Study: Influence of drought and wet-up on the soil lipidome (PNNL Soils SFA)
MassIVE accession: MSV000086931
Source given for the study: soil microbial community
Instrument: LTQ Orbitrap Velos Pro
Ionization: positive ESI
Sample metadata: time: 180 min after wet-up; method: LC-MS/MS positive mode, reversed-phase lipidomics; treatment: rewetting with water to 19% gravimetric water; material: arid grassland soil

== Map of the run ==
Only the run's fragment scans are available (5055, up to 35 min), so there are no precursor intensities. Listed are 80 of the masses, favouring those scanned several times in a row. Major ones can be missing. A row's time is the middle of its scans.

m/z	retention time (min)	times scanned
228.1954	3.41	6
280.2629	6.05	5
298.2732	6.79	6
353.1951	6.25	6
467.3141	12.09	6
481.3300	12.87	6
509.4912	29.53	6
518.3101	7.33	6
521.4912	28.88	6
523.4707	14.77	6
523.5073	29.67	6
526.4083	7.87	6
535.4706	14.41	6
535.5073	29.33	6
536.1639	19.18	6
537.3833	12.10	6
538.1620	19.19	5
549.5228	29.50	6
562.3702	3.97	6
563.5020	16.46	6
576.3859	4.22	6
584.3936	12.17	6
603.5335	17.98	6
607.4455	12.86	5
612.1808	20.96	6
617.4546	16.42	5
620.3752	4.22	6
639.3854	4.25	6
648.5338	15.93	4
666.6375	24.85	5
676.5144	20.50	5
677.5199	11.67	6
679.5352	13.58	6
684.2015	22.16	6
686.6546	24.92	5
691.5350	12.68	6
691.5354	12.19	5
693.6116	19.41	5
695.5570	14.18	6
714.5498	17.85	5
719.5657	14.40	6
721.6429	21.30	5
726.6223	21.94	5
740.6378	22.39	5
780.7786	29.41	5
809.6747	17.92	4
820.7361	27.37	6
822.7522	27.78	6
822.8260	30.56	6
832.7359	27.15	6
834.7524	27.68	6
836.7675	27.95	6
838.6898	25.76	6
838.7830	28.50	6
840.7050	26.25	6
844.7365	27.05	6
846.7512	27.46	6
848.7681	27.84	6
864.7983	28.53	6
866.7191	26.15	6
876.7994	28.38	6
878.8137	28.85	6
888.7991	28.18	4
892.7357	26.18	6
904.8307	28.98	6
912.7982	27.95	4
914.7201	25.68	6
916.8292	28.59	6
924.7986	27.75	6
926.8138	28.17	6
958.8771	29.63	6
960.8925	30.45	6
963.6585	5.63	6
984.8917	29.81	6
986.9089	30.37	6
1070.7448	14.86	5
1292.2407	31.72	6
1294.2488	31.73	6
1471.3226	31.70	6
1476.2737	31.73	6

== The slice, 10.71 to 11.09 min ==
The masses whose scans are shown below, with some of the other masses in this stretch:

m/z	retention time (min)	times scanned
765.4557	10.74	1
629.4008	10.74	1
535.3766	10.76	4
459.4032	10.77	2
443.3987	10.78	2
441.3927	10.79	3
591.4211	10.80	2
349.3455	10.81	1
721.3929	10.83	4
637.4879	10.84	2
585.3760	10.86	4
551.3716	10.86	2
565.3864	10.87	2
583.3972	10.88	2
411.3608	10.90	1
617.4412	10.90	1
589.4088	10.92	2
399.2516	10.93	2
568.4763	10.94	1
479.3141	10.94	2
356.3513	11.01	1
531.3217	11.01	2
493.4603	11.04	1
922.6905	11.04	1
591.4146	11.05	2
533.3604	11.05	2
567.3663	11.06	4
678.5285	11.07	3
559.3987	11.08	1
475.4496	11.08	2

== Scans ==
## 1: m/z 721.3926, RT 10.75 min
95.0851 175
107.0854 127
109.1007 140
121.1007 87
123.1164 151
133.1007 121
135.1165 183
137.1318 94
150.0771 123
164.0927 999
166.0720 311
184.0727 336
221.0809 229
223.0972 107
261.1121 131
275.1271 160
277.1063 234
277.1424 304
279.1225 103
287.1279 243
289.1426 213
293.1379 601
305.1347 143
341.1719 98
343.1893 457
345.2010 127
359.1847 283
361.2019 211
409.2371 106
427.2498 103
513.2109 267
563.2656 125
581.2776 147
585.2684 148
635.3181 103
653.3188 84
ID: Fragments with one fitting formula: 166.0720 C6H8N5O+, 164.0927 C7H10N5+, 150.0771 C6H8N5+, 137.1318 C10H17+, 135.1165 C10H15+, 133.1007 C10H13+, 123.1164 C9H15+, 121.1007 C9H13+, 109.1007 C8H13+, 107.0854 C8H11+, 95.0851 C7H11+.

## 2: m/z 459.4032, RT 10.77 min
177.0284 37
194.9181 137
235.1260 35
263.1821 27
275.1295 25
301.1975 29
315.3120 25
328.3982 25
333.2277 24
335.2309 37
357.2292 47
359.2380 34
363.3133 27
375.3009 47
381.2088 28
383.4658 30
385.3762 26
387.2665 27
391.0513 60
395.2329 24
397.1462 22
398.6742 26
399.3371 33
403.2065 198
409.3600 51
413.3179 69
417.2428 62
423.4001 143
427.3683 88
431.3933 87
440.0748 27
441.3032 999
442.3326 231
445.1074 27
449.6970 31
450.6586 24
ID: Tentative composition C27H55O5+. A better scan would help confirm this. Much of the strong signal is not assigned to this ion.

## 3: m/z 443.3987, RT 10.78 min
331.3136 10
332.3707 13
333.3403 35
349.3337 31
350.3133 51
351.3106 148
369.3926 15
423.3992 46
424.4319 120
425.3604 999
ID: Tentative composition C27H53O4+. What was isolated is the M+2 isotope of that ion.

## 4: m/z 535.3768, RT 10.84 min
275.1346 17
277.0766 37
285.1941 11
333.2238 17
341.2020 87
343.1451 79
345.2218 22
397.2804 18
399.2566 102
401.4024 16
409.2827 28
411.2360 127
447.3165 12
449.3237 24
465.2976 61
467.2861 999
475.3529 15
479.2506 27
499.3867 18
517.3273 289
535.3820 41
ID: Tentative composition C35H51O4+. A better scan would help confirm this. Much of the strong signal is not assigned to this ion.

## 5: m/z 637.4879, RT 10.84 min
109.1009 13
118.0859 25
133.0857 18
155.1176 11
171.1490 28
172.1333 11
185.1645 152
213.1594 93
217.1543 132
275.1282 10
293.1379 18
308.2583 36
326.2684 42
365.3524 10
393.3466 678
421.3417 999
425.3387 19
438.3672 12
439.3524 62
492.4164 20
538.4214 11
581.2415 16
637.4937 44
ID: Tentative formulas, best first: C35H65N4O6+, score 0.13.

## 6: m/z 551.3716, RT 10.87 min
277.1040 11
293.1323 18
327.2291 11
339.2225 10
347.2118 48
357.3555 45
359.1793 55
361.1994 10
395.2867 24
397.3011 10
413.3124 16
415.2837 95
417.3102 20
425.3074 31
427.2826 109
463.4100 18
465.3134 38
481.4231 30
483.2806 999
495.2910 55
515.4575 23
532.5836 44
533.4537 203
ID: Tentative composition C35H51O5+. A better scan would help confirm this. Much of the strong signal is not assigned to this ion.

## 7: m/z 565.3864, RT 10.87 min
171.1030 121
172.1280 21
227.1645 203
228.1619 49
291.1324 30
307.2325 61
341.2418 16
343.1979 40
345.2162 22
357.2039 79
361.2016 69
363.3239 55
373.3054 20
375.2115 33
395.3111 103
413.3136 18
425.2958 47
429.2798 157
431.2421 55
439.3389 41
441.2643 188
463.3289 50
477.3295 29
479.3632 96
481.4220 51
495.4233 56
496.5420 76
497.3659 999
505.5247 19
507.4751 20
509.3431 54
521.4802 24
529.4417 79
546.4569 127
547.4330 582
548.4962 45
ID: Tentative composition C36H53O5+. A better scan would help confirm this.

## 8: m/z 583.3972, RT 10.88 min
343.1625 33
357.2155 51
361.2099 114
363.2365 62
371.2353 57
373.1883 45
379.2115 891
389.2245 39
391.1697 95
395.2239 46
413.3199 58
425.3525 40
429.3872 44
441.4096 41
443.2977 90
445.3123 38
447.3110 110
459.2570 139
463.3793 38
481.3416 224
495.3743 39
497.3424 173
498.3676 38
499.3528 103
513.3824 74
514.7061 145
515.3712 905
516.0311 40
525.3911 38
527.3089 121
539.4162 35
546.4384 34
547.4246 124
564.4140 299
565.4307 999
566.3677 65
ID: Composition C36H55O6+; not identified further. A better scan would help confirm this.

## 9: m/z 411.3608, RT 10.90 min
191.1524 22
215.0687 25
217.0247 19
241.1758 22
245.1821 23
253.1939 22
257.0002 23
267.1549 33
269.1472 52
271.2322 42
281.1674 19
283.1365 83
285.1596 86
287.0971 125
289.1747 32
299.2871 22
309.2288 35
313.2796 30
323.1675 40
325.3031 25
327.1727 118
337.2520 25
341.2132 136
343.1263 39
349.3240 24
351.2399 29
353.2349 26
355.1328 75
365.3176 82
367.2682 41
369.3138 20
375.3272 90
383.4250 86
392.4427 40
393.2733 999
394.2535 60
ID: Tentative composition C29H47O+. A better scan would help confirm this. Much of the strong signal is not assigned to this ion.

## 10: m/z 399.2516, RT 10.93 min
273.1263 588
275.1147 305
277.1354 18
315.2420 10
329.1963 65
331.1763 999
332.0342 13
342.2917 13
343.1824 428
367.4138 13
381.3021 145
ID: Composition C25H35O4+; not identified further. A better scan would help confirm this. Much of the strong signal is not assigned to this ion.

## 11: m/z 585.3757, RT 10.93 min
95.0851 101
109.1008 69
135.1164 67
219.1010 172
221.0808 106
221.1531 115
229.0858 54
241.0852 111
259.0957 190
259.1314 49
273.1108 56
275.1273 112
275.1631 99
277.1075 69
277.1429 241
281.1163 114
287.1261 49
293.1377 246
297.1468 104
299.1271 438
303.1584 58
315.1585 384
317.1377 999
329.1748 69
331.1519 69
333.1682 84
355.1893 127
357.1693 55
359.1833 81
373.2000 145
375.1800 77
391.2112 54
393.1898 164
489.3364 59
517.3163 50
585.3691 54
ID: Tentative composition C35H53O7+.
Peak assignments: 95.0851 C7H11+; 109.1008 C8H13+; 135.1164 C10H15+; 219.1010 C13H15O3+; 221.0808 C12H13O4+; 221.1531 C14H21O2+; 229.0858 C14H13O3+; 241.0852 C15H13O3+; 259.0957 C15H15O4+; 259.1314 C16H19O3+; 273.1108 C16H17O4+; 275.1273 C16H19O4+; 275.1631 C17H23O3+; 277.1429 C16H21O4+; 281.1163 C18H17O3+; 287.1261 C17H19O4+; 293.1377 C16H21O5+; 297.1468 C19H21O3+; 299.1271 C18H19O4+; 303.1584 C18H23O4+; 315.1585 C19H23O4+; 317.1377 C18H21O5+; 329.1748 C20H25O4+; 331.1519 C19H23O5+; 333.1682 C19H25O5+; 355.1893 C22H27O4+; 357.1693 C21H25O5+; 359.1833 C21H27O5+; 373.2000 C22H29O5+; 375.1800 C21H27O6+; 391.2112 C22H31O6+ loss of C13H22O; 393.1898 C21H29O7+ loss of C14H24; 489.3364 C33H45O3+; 517.3163 C30H45O7+ loss of C5H8

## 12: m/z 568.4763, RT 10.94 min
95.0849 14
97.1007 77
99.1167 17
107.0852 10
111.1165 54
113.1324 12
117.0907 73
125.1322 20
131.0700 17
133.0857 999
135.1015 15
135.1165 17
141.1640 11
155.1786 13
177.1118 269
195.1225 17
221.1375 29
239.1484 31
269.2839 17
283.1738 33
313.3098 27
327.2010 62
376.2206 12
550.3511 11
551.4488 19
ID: Tentatively CCCCCCCCCCCCCCCCOCCOCCOCCOCCOCCOCCOCCO or a related isomer (C30H62O8, [M+NH4]+).
Peak assignments: 97.1007 C7H13+; 111.1165 C8H15+; 117.0907 C6H13O2+; 327.2010 C14H31O8+

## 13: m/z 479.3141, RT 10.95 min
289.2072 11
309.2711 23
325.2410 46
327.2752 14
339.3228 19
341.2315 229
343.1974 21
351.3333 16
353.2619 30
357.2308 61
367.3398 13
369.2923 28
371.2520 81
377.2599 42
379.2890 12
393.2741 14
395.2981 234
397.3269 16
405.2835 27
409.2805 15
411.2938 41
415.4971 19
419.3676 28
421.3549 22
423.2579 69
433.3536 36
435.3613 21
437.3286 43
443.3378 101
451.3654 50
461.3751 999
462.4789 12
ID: Tentative composition C31H43O4+. Another ion of the same compound would help confirm this. Much of the strong signal is not assigned to this ion.

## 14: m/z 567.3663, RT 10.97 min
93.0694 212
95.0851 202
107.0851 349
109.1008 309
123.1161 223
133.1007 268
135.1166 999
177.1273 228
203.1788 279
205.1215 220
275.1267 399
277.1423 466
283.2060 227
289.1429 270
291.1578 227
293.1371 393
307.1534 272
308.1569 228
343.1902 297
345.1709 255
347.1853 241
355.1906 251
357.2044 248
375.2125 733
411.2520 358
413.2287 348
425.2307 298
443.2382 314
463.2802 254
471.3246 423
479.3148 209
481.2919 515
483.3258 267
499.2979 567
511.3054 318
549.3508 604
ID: Likely formula C35H50O6 ([M+H]+, ion C35H51O6+).
Peak assignments: 93.0694 C7H9+; 95.0851 C7H11+; 107.0851 C8H11+; 109.1008 C8H13+; 123.1161 C9H15+; 133.1007 C10H13+; 135.1166 C10H15+; 177.1273 C12H17O+; 203.1788 C15H23+; 205.1215 C13H17O2+; 275.1267 C16H19O4+; 277.1423 C16H21O4+; 289.1429 C17H21O4+; 291.1578 C17H23O4+; 293.1371 C16H21O5+; 307.1534 C17H23O5+; 343.1902 C21H27O4+; 347.1853 C20H27O5+; 355.1906 C22H27O4+; 357.2044 C22H29O4+; 411.2520 C26H35O4+ loss of C9H16O2; 425.2307 C26H33O5+ loss of C9H18O; 471.3246 C33H43O2+; 479.3148 C31H43O4+ loss of C4H8O2; 481.2919 C30H41O5+ loss of C5H10O; 483.3258 C34H43O2+; 511.3054 C31H43O6+ loss of C4H8

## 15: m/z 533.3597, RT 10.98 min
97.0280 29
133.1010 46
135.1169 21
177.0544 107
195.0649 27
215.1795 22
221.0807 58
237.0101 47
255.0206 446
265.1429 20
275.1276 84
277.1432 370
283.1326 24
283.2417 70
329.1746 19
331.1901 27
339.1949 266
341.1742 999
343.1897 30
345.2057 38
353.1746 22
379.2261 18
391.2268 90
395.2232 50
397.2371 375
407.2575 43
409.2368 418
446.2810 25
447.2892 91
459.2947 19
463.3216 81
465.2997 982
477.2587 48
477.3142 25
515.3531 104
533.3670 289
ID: Tentative composition C35H49O4+.
Peak assignments: 133.1010 C10H13+; 177.0544 C10H9O3+; 221.0807 C12H13O4+; 275.1276 C16H19O4+; 277.1432 C16H21O4+; 283.2417 C21H31+; 339.1949 C22H27O3+ loss of C13H22O; 341.1742 C21H25O4+ loss of C14H24; 391.2268 C26H31O3+ loss of C9H18O; 397.2371 C25H33O4+ loss of C10H16; 407.2575 C27H35O3+ loss of C8H14O; 409.2368 C26H33O4+ loss of C9H16; 447.2892 C30H39O3+ loss of C5H10O; 465.2997 C30H41O4+ loss of C5H8; 533.3670 precursor

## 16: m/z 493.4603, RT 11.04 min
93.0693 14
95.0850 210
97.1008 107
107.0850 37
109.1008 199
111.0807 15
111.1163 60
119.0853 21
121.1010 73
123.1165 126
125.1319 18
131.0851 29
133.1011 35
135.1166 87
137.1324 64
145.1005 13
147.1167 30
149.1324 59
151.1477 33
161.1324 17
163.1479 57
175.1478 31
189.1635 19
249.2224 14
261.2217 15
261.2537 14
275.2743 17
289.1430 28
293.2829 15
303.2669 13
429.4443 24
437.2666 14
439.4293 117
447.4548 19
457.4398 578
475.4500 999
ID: Tentatively the lipid FA 32:2;O (C32H60O3, [M+H]+).
Peak assignments: 95.0850 C7H11+; 97.1008 C7H13+; 109.1008 C8H13+; 111.1163 C8H15+; 121.1010 C9H13+; 123.1165 C9H15+; 135.1166 C10H15+; 137.1324 C10H17+; 149.1324 C11H17+; 163.1479 C12H19+; 439.4293 C32H55+ loss of 3 H2O; 457.4398 C32H57O+ loss of 2 H2O; 475.4500 C32H59O2+ loss of H2O

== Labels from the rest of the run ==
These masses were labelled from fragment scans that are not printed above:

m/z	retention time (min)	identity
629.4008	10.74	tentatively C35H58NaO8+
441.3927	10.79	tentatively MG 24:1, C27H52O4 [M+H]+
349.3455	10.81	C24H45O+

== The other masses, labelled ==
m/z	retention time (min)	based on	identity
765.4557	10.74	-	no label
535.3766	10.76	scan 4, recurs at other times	tentatively C35H51O4+ (the spectrum may be mixed) (perhaps background, or a peak's tail)
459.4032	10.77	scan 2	tentatively C27H55O5+ (the spectrum may be mixed)
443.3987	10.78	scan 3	perhaps an isotope peak of C27H53O4+
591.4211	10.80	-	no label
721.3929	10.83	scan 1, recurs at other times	no label (perhaps background, or a peak's tail)
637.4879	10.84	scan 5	no label
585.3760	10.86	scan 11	tentatively C35H53O7+
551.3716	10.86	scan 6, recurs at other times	tentatively C35H51O5+ (the spectrum may be mixed) (perhaps background, or a peak's tail)
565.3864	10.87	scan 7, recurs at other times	tentatively C36H53O5+ (perhaps background, or a peak's tail)
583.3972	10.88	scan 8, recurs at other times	probably C36H55O6+ (perhaps background, or a peak's tail)
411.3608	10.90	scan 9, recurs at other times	tentatively C29H47O+ (the spectrum may be mixed) (perhaps background, or a peak's tail)
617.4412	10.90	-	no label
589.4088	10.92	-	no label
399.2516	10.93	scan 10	probably C25H35O4+ (the spectrum may be mixed)
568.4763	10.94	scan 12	tentatively CCCCCCCCCCCCCCCCOCCOCCOCCOCCOCCOCCOCCO or an isomer, C30H62O8 [M+NH4]+, usually a lab contaminant
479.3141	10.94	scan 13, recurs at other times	tentatively C31H43O4+ (the spectrum may be mixed) (perhaps background, or a peak's tail)
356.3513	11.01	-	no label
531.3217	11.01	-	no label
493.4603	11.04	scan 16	tentatively FA 32:2;O, C32H60O3 [M+H]+
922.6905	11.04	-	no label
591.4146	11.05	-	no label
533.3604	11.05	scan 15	tentatively C35H49O4+
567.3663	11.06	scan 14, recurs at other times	probably C35H50O6 [M+H]+ (perhaps background, or a peak's tail)
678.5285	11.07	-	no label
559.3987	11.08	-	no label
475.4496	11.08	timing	probably [M+H-H2O]+ of the molecule that gives 493.4603 (tentatively FA 32:2;O)

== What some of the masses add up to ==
- At 11.04 min, 2 masses probably come from one molecule, tentatively FA 32:2;O (C32H60O3): 493.4603 [M+H]+ and 475.4496 [M+H-H2O]+.